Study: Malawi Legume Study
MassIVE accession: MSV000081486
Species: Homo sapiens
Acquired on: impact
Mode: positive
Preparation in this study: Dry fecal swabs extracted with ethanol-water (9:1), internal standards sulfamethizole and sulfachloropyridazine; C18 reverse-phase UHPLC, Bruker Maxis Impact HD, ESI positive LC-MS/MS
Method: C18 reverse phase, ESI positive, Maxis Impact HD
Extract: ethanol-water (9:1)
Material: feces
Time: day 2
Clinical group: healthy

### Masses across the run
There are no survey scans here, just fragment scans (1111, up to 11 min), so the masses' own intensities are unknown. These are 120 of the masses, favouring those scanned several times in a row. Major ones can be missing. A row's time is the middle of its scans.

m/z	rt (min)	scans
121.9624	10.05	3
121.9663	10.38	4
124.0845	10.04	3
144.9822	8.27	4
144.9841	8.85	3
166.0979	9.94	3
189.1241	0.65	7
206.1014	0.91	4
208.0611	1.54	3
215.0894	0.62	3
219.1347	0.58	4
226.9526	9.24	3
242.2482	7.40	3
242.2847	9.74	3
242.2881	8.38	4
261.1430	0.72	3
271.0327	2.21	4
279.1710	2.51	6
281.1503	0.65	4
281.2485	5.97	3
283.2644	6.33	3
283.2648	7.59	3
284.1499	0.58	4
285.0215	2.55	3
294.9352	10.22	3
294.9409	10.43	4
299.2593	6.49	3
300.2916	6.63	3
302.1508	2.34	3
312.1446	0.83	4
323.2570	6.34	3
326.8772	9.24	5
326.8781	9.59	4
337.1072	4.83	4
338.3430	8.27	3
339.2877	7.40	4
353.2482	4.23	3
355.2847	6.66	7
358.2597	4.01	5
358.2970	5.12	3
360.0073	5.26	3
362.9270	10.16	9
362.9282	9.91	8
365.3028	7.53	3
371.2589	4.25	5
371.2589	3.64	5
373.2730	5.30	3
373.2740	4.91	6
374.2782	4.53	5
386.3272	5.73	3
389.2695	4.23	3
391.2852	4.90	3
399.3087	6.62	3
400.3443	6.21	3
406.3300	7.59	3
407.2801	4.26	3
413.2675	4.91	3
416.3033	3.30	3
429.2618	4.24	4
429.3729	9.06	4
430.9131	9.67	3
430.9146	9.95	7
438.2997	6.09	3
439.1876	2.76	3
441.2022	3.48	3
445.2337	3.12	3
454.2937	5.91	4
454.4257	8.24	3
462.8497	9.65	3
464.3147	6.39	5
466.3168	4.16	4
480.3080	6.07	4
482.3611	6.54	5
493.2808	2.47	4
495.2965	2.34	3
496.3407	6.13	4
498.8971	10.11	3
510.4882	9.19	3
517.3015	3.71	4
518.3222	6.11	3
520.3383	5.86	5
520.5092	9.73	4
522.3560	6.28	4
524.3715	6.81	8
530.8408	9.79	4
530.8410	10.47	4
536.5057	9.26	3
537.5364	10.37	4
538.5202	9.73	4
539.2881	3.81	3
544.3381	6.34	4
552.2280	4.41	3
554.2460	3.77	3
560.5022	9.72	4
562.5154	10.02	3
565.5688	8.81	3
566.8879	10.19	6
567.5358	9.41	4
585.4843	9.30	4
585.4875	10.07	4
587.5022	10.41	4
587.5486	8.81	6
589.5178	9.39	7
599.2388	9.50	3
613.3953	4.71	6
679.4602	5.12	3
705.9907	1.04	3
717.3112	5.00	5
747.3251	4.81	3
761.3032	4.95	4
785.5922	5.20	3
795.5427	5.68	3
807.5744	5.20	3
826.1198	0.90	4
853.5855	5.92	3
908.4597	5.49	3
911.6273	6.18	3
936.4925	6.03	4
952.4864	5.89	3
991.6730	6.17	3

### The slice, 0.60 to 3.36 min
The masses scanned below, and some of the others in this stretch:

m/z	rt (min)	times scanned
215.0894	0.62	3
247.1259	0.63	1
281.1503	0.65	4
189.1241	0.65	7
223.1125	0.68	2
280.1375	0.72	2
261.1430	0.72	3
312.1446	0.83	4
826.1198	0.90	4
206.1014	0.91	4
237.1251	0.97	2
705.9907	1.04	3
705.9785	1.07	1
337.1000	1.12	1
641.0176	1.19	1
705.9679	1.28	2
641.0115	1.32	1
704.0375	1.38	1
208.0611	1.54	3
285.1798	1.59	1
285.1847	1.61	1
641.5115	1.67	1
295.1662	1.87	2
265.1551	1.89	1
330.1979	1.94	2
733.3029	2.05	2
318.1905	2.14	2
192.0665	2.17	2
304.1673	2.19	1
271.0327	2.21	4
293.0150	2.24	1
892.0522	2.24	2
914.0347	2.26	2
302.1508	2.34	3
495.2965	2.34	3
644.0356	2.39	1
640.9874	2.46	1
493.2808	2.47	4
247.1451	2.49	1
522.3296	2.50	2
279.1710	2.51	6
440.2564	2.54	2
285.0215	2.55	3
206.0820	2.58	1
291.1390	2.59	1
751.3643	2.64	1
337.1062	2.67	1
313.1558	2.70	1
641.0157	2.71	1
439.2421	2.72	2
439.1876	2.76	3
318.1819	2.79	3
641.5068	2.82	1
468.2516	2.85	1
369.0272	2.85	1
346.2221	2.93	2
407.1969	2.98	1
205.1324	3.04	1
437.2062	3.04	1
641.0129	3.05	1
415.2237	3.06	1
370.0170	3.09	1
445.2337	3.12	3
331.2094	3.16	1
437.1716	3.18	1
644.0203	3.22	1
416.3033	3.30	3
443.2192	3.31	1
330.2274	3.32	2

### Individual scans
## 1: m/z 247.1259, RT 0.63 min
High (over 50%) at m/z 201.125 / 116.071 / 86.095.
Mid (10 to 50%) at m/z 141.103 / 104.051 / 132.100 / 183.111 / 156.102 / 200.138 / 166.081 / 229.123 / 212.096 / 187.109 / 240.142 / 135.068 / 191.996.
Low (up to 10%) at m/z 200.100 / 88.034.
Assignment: Formula: undetermined. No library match.

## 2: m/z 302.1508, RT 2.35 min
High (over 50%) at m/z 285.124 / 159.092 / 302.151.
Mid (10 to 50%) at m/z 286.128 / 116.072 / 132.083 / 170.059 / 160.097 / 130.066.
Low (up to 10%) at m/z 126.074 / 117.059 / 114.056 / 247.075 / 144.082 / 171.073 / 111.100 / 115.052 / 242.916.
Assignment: C16H19N3O3, [M+H]+: trp-pro or an isomer (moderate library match). NC(Cc1c[nH]c2ccccc12)C(=O)N1CCCC1C(=O)O. Belongs to Organic acids and derivatives > Carboxylic acids and derivatives.
Fragment ions: 144.082 C10H10N+; 159.092 C10H11N2+; 170.059 C11H8NO+; 285.124 C16H17N2O3+; 302.151 C16H20N3O3+ (precursor)

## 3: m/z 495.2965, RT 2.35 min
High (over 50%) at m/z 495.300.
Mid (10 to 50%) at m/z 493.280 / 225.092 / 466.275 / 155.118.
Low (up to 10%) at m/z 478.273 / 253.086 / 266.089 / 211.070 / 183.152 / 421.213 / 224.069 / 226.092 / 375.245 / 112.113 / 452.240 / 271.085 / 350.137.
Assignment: Ion C28H39N4O4+, likely [M+H]+ of C28H38N4O4; structure open. This scan alone may not settle the call.
Structure candidates for C28H38N4O4 [M+H]+, most likely first: O=C1CC(c2ccc(O)cc2)NCCCNCCCCN(C(=O)C=Cc2ccc(O)cc2)CCCN1: 0.08; O=C1CC2NCCCNCCCCN(CCCN1)C(=O)CCc1ccc(O)c(c1)Oc1ccc2cc1 (in silico): 0.08; other: 0.84
Fragment ions: 112.113 C7H14N+; 155.118 C8H15N2O+; 211.070 C9H11N2O4+; 225.092 C15H13O2+; 253.086 C16H13O3+; 350.137 C21H20NO4+; 375.245 C25H31N2O+; 421.213 C25H29N2O4+; 478.273 C28H36N3O4+; 495.300 C28H39N4O4+ (precursor)

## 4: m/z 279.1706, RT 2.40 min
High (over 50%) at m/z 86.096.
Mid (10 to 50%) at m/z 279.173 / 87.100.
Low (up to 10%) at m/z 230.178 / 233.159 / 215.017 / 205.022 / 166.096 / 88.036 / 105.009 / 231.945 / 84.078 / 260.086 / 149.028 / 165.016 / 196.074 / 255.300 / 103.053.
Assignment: Ion C15H23N2O3+, likely [M+H]+ of C15H22N2O3; structure open. Likely class: Carboxylic acids and derivatives.
Structure candidates for C15H22N2O3 [M+H]+, most likely first: tolycaine, CCN(CC)CC(=O)Nc1c(C)cccc1C(=O)OC: 0.21; other: 0.79
Fragment ions: 86.096 C5H12N+; 279.173 C15H23N2O3+ (precursor)

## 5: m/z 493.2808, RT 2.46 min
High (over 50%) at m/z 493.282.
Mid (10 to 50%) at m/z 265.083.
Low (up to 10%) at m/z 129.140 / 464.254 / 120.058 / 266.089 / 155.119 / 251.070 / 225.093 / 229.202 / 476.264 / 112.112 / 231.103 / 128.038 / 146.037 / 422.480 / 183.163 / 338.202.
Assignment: [M+H]+ of C28H36N4O4; a weak lead is O=C1C2c3cc(ccc3OC2c2ccc(O)cc2)C2CC(O)=NCCCN1CCCCNCCCN2 or something close to it. This scan alone may not settle the call.
Structure candidates for C28H36N4O4 [M+H]+, most likely first: O=C1C2c3cc(ccc3OC2c2ccc(O)cc2)C2CC(O)=NCCCN1CCCCNCCCN2: 0.38; O=C1CC2NCCCNCCCCN(CCCN1)C(=O)C1c3c(cccc32)OC1c1ccc(O)cc1: 0.11; O=C1CC2NCCCNCCCCN(CCCN1)C(=O)C=Cc1ccc(O)c(c1)Oc1ccc2cc1: 0.05; other: 0.46
Fragment ions: 112.112 C7H14N+; 155.119 C8H15N2O+; 225.093 C15H13O2+; 229.202 C11H25N4O+; 231.103 C14H15O3+; 251.070 C16H11O3+; 464.254 C27H34N3O4+; 493.282 C28H37N4O4+ (precursor)

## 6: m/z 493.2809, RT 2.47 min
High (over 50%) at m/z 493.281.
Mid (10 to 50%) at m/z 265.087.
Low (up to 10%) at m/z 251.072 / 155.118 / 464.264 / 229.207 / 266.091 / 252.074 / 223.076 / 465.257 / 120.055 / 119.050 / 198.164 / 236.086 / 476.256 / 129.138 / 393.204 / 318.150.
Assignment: [M+H]+ of C28H36N4O4; a weak lead is O=C1C2c3cc(ccc3OC2c2ccc(O)cc2)C2CC(O)=NCCCN1CCCCNCCCN2 or something close to it. This scan alone may not settle the call.
Structure candidates for C28H36N4O4 [M+H]+, most likely first: O=C1C2c3cc(ccc3OC2c2ccc(O)cc2)C2CC(O)=NCCCN1CCCCNCCCN2: 0.38; O=C1CC2NCCCNCCCCN(CCCN1)C(=O)C1c3c(cccc32)OC1c1ccc(O)cc1: 0.11; O=C1CC2NCCCNCCCCN(CCCN1)C(=O)C=Cc1ccc(O)c(c1)Oc1ccc2cc1: 0.05; other: 0.46
Fragment ions: 119.050 C8H7O+; 120.055 C6H6N3+; 129.138 C7H17N2+; 155.118 C8H15N2O+; 223.076 C15H11O2+; 251.072 C16H11O3+; 265.087 C17H13O3+; 318.150 C21H20NO2+; 393.204 C25H29O4+; 476.256 C28H34N3O4+; 493.281 C28H37N4O4+ (precursor)

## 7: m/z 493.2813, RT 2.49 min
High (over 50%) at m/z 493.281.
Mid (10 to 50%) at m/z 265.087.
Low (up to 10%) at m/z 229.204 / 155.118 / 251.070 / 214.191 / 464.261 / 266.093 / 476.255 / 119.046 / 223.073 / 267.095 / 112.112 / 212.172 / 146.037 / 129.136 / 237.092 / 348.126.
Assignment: Ion C28H37N4O4+, likely [M+H]+ of C28H36N4O4; structure open.
Structure candidates for C28H36N4O4 [M+H]+, most likely first: O=C1C2c3cc(ccc3OC2c2ccc(O)cc2)C2CC(O)=NCCCN1CCCCNCCCN2: 0.27; O=C1CC2NCCCNCCCCN(CCCN1)C(=O)C=Cc1ccc(O)c(c1)Oc1ccc2cc1: 0.15; O=C1CC2NCCCNCCCCN(CCCN1)C(=O)C1c3c(cccc32)OC1c1ccc(O)cc1: 0.14; other: 0.44
Fragment ions: 112.112 C7H14N+; 119.046 C3H7N2O3+; 155.118 C8H15N2O+; 214.191 C11H24N3O+; 237.092 C16H13O2+; 251.070 C16H11O3+; 265.087 C17H13O3+; 266.093 C15H12N3O2+; 348.126 C21H18NO4+; 476.255 C28H34N3O4+; 493.281 C28H37N4O4+ (precursor)

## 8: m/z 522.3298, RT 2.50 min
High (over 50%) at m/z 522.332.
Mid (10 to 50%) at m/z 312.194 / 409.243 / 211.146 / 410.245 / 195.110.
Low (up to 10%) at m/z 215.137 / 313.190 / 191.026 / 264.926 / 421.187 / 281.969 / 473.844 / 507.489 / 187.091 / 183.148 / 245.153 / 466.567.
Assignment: Ion C26H44N5O6+, likely [M+H]+ of C26H43N5O6; structure open. Likely class: Polypeptides. This scan alone may not settle the call.
Structure candidates for C26H43N5O6 [M+H]+, most likely first: CCC(C)C(N)C(=O)N1CCCC1C(=O)N1CCCC1C(=O)N1CCCC1C(=O)NC(C(=O)O)C(C)C (in silico): 0.08; CC(C)CC(N)C(=O)N1CCCC1C(=O)N1CCCC1C(=O)N1CCCC1C(=O)NC(C(=O)O)C(C)C (in silico): 0.07; other: 0.85
Fragment ions: 409.243 C20H33N4O5+; 522.332 C26H44N5O6+ (precursor)

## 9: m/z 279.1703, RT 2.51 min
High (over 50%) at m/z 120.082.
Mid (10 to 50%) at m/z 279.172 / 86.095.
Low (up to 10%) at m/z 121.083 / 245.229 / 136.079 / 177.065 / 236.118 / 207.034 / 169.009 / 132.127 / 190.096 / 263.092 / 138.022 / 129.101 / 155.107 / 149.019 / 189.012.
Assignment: Ion C15H23N2O3+, likely [M+H]+ of C15H22N2O3; structure open. This scan alone may not settle the call.
Fragment ions: 120.082 C8H10N+; 279.172 C15H23N2O3+ (precursor)

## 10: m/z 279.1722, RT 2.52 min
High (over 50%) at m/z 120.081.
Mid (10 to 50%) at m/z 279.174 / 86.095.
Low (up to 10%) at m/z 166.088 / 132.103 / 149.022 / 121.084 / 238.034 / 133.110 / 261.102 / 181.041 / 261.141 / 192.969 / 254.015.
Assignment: [M+H]+ of C15H22N2O3; a weak lead is Phenylalanylisoleucine, CCC(C)C(NC(=O)C(N)Cc1ccccc1)C(=O)O or something close to it. Likely class: Carboxylic acids and derivatives. This scan alone may not settle the call.
Fragment ions: 86.095 C5H12N+; 120.081 C8H10N+; 279.174 C15H23N2O3+ (precursor)

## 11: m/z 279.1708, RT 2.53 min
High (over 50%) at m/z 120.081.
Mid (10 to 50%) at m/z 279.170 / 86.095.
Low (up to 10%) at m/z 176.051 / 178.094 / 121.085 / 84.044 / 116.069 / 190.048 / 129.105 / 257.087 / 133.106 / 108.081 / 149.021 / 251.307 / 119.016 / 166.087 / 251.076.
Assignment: Ion C15H23N2O3+, likely [M+H]+ of C15H22N2O3; structure open. Likely class: Carboxylic acids and derivatives. This scan alone may not settle the call.
Fragment ions: 86.095 C5H12N+; 120.081 C8H10N+; 279.170 C15H23N2O3+ (precursor)

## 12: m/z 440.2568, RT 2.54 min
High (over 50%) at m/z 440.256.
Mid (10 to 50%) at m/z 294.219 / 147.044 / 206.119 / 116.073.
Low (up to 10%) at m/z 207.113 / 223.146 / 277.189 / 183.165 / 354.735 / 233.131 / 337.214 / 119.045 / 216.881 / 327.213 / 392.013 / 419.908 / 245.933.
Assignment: Ion C25H34N3O4+, likely [M+H]+ of C25H33N3O4; structure open.
Structure candidates for C25H33N3O4 [M+H]+, most likely first: O=C(C=Cc1ccc(O)cc1)NCCCCNCCCNC(=O)CCc1ccc(O)cc1 (in silico): 0.15; other: 0.85
Fragment ions: 119.045 C3H7N2O3+; 147.044 C9H7O2+; 206.119 C12H16NO2+; 207.113 C11H15N2O2+; 223.146 C12H19N2O2+; 294.219 C16H28N3O2+; 440.256 C25H34N3O4+ (precursor)

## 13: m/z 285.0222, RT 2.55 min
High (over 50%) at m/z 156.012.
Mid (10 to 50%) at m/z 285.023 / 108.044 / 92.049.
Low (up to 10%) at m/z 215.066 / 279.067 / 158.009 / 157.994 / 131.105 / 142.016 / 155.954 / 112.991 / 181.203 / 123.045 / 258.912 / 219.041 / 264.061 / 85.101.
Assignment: Likely Sulfachloropyridazine, Nc1ccc(S(=O)(=O)Nc2ccc(Cl)nn2)cc1 (C10H9ClN4O2S, [M+H]+). Likely class: Benzene and substituted derivatives.
Structure candidates for C10H9ClN4O2S [M+H]+, most likely first: Sulfachloropyridazine, Nc1ccc(S(=O)(=O)Nc2ccc(Cl)nn2)cc1: 0.86; Sulfaclozine, Nc1ccc(S(=O)(=O)Nc2cncc(Cl)n2)cc1: 0.04; other: 0.10
Fragment ions: 92.049 C6H6N+ from *c1ccc(N)cc1; 108.044 C6H6NO+; 156.012 C6H6NO2S+ from *S(=O)(=O)c1ccc(N)cc1; 285.023 C10H10ClN4O2S+ (precursor)

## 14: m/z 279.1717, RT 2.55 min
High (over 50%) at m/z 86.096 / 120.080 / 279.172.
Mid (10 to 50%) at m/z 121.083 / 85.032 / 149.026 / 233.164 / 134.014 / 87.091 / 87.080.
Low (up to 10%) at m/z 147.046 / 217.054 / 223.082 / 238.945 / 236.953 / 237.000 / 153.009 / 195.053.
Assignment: Ion C15H23N2O3+, likely [M+H]+ of C15H22N2O3; structure open. Likely class: Carboxylic acids and derivatives.
Fragment ions: 86.096 C5H12N+; 87.080 C5H11O+; 87.091 C4H11N2+; 120.080 C8H10N+; 233.164 C14H21N2O+; 279.172 C15H23N2O3+ (precursor)

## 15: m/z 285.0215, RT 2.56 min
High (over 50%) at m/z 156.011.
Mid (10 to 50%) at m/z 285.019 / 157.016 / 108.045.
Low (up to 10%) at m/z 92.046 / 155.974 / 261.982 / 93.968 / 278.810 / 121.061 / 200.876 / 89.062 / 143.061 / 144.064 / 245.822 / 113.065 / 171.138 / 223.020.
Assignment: [M+H]+ of C10H9ClN4O2S; best candidate, uncertain: Sulfachloropyridazine, Nc1ccc(S(=O)(=O)Nc2ccc(Cl)nn2)cc1. Likely class: Benzene and substituted derivatives.
Structure candidates for C10H9ClN4O2S [M+H]+, most likely first: Sulfachloropyridazine, Nc1ccc(S(=O)(=O)Nc2ccc(Cl)nn2)cc1: 0.56; Sulfaclozine, Nc1ccc(S(=O)(=O)Nc2cncc(Cl)n2)cc1: 0.36; sulfachlorpyrazine, Nc1ccc(S(=O)(=O)Nc2cnc(Cl)cn2)cc1: 0.04; other: 0.04
Fragment ions: 108.045 C6H6NO+; 156.011 C6H6NO2S+; 285.019 C10H10ClN4O2S+ (precursor)

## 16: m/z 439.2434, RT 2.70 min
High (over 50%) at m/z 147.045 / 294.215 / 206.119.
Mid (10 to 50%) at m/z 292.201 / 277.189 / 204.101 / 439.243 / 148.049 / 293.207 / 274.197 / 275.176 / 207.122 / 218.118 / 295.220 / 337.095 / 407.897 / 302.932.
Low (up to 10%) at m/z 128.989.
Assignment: Neutral losses: C6H10O5 to 277.189. Candidate ion formulas, none certain: C22H35N2O7+, score 0.16. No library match.

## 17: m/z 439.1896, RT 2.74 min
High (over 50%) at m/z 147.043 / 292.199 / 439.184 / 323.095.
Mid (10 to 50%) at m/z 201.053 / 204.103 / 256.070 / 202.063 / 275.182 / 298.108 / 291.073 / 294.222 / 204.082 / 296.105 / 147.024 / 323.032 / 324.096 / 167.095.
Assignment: Ion formula probably C24H27N2O6+. This scan alone may not settle the call.
Fragment ions: 147.043 C9H7O2+; 201.053 C12H9O3+; 204.082 C15H10N+; 204.103 C12H14NO2+; 298.108 C17H16NO4+; 439.184 C24H27N2O6+ (precursor)

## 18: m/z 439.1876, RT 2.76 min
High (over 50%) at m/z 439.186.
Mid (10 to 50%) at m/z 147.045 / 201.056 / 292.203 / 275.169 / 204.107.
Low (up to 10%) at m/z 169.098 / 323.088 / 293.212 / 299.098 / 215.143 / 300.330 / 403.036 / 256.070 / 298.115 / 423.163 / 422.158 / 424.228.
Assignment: Ion formula probably C24H27N2O6+. This scan alone may not settle the call.
Fragment ions: 147.045 C9H7O2+; 169.098 C8H13N2O2+; 201.056 C12H9O3+; 215.143 C15H19O+; 422.158 C24H24NO6+; 439.186 C24H27N2O6+ (precursor)

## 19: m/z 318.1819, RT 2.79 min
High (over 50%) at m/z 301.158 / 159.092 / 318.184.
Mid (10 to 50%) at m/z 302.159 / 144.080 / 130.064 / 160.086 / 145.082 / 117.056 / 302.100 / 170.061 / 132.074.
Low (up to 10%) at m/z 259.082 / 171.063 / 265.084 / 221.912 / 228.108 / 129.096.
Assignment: Ion C17H24N3O3+, likely [M+H]+ of C17H23N3O3; structure open. Likely class: Carboxylic acids and derivatives.
Fragment ions: 117.056 C5H9O3+; 130.064 C9H8N+; 144.080 C10H10N+; 159.092 C10H11N2+; 160.086 C9H10N3+; 170.061 C11H8NO+; 318.184 C17H24N3O3+ (precursor)

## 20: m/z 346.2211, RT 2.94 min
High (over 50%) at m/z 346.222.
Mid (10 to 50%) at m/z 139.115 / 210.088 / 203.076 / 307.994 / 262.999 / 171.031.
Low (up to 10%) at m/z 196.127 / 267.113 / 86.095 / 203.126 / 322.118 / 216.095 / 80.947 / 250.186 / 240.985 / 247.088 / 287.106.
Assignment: Ion formula probably C17H32NO6+. This scan alone may not settle the call.

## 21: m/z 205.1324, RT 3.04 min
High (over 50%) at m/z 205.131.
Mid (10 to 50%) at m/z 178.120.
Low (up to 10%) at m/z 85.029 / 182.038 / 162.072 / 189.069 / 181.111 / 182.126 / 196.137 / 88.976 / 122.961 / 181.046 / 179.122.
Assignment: The ion is C10H18N2NaO+. This scan alone may not settle the call.

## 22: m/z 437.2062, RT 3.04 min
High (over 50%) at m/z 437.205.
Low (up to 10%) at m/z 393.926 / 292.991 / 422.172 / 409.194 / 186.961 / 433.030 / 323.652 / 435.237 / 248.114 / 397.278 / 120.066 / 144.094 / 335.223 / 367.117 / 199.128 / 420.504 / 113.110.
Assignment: Ion formula probably C23H30N2NaO5+. This scan alone may not settle the call.

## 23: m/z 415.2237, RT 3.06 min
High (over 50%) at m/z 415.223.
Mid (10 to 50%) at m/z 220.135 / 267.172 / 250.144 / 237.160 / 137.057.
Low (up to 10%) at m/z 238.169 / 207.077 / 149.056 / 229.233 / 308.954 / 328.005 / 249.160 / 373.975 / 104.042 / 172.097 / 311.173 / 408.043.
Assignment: Ion formula probably C23H31N2O5+. This scan alone may not settle the call.
Fragment ions: 137.057 C3H9N2O4+; 149.056 C4H9N2O4+; 172.097 C8H14NO3+; 207.077 C10H11N2O3+; 220.135 C13H18NO2+; 237.160 C13H21N2O2+; 249.160 C14H21N2O2+; 250.144 C14H20NO3+; 267.172 C14H23N2O3+; 415.223 C23H31N2O5+ (precursor)

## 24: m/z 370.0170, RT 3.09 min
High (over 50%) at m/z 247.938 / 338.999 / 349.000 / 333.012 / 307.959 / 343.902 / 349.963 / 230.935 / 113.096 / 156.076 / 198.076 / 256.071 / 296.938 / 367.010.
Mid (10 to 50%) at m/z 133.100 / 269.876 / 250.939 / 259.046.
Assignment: Ion formula probably C16H13NNaO4S2+. Another ion of the same compound would help confirm this. Some main peaks are unassigned, so the spectrum may be mixed.

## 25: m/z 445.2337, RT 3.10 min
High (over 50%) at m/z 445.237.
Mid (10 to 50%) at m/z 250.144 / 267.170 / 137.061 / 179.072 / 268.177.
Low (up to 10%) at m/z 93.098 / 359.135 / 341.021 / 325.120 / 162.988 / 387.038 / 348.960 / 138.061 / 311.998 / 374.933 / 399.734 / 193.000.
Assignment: Ion C24H33N2O6+, likely [M+H]+ of C24H32N2O6; structure open.
Structure candidates for C24H32N2O6 [M+H]+, most likely first: JBIR-94, COc1cc(CCC(=O)NCCCCNC(=O)CCc2ccc(O)c(OC)c2)ccc1O: 0.39; other: 0.61
Fragment ions: 137.061 C8H9O2+; 179.072 C10H11O3+; 250.144 C14H20NO3+; 267.170 C14H23N2O3+; 268.177 C11H26NO6+; 445.237 C24H33N2O6+ (precursor)

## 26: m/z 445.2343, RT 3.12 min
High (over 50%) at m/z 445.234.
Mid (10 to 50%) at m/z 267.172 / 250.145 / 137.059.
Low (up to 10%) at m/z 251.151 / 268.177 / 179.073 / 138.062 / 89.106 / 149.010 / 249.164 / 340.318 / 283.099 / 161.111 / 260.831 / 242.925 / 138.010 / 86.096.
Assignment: [M+H]+ of C24H32N2O6; best candidate, uncertain: JBIR-94, COc1cc(CCC(=O)NCCCCNC(=O)CCc2ccc(O)c(OC)c2)ccc1O. Likely class: Phenols.
Structure candidates for C24H32N2O6 [M+H]+, most likely first: JBIR-94, COc1cc(CCC(=O)NCCCCNC(=O)CCc2ccc(O)c(OC)c2)ccc1O: 0.65; other: 0.35
Fragment ions: 89.106 C4H13N2+; 137.059 C8H9O2+; 249.164 C19H21+; 250.145 C14H20NO3+; 267.172 C14H23N2O3+; 445.234 C24H33N2O6+ (precursor)

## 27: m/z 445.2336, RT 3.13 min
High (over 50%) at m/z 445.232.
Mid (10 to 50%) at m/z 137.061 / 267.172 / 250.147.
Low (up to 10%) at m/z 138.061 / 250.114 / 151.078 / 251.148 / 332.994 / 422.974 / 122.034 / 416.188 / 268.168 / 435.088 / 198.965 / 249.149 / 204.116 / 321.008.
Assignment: Ion C24H33N2O6+, likely [M+H]+ of C24H32N2O6; structure open.
Structure candidates for C24H32N2O6 [M+H]+, most likely first: JBIR-94, COc1cc(CCC(=O)NCCCCNC(=O)CCc2ccc(O)c(OC)c2)ccc1O: 0.39; other: 0.61
Fragment ions: 137.061 C8H9O2+; 249.149 C15H21O3+; 267.172 C14H23N2O3+; 268.168 C18H22NO+; 445.232 C24H33N2O6+ (precursor)

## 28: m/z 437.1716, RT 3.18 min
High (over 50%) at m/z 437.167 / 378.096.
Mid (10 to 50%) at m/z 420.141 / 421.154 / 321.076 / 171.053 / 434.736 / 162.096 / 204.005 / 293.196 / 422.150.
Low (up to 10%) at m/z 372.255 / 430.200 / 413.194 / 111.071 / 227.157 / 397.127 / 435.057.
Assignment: Neutral losses: C3H9N to 378.096. Candidate ion formulas, none certain: C16H29N4O8S+, score 0.09. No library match.

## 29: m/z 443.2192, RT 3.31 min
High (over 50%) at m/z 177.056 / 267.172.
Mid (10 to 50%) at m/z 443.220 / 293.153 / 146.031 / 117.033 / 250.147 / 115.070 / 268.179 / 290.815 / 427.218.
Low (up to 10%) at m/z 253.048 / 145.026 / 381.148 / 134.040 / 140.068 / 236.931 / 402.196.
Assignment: Ion formula probably C24H31N2O6+.
Fragment ions: 117.033 C8H5O+; 267.172 C14H23N2O3+; 293.153 C20H21O2+; 381.148 C21H21N2O5+; 443.220 C24H31N2O6+ (precursor)

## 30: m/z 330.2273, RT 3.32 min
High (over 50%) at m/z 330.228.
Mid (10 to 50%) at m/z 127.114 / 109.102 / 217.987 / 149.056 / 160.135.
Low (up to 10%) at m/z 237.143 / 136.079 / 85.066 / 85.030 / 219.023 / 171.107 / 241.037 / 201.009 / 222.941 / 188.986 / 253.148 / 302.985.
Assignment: Ion formula probably C17H32NO5+.

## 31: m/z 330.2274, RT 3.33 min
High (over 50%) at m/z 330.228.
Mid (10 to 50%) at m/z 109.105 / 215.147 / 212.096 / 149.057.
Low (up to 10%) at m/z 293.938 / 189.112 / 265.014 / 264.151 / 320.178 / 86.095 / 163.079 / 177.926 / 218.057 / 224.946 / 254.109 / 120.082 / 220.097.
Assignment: Ion formula probably C17H32NO5+. This scan alone may not settle the call.

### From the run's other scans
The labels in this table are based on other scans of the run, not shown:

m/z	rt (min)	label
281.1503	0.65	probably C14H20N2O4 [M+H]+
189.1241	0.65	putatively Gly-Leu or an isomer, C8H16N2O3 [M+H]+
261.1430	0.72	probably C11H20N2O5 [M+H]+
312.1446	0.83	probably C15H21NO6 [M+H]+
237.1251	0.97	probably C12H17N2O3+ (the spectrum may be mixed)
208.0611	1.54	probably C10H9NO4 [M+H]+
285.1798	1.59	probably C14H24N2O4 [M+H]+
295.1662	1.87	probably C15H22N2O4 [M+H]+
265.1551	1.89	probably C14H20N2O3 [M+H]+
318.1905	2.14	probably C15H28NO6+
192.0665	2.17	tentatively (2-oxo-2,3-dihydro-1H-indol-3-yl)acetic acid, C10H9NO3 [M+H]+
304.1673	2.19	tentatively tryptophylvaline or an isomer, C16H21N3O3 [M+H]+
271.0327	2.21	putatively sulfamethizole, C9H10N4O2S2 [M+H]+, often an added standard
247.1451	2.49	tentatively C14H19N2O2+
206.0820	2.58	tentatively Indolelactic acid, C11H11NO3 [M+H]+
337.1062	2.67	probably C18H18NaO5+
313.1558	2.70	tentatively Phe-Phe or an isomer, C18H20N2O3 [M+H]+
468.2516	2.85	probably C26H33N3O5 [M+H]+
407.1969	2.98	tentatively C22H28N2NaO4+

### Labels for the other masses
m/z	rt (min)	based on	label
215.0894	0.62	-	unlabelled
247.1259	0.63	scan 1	unlabelled
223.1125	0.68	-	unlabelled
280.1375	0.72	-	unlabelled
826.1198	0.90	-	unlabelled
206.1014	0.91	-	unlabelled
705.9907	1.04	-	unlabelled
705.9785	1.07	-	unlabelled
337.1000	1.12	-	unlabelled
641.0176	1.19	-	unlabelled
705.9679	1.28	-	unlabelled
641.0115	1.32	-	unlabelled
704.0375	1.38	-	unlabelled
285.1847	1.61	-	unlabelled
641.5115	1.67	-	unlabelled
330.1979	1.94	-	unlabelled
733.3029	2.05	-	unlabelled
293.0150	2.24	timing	probably [M+Na]+ of the molecule that gives 271.0327 (putatively sulfamethizole), often an added standard
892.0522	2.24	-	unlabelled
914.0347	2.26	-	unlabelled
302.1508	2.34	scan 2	tentatively trp-pro or an isomer, C16H19N3O3 [M+H]+
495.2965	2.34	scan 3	probably C28H38N4O4 [M+H]+
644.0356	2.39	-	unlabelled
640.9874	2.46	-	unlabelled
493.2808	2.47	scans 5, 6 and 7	tentatively O=C1C2c3cc(ccc3OC2c2ccc(O)cc2)C2CC(O)=NCCCN1CCCCNCCCN2 or an isomer, C28H36N4O4 [M+H]+
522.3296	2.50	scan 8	probably C26H43N5O6 [M+H]+
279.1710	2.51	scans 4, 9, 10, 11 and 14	tentatively Phenylalanylisoleucine or an isomer, C15H22N2O3 [M+H]+
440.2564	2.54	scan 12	probably C25H33N3O4 [M+H]+
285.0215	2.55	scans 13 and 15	likely Sulfachloropyridazine, C10H9ClN4O2S [M+H]+, often an added standard
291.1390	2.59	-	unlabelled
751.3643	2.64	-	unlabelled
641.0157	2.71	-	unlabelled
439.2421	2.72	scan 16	unlabelled
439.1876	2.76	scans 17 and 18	tentatively C24H27N2O6+
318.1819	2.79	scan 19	probably C17H23N3O3 [M+H]+
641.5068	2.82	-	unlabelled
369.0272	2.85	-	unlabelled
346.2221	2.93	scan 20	tentatively C17H32NO6+
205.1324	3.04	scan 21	probably C10H18N2NaO+
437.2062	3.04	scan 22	tentatively C23H30N2NaO5+
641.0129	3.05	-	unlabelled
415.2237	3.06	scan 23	tentatively C23H31N2O5+
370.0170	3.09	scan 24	tentatively C16H13NNaO4S2+ (the spectrum may be mixed)
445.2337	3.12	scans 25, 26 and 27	tentatively JBIR-94, C24H32N2O6 [M+H]+
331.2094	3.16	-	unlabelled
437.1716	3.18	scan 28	unlabelled
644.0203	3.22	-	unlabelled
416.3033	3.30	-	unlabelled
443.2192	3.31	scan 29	tentatively C24H31N2O6+
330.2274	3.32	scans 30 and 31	tentatively C17H32NO5+

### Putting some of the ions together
- At 2.21 min, 2 masses probably come from one molecule, putatively sulfamethizole (C9H10N4O2S2), often an added standard: 271.0327 [M+H]+ and 293.0150 [M+Na]+.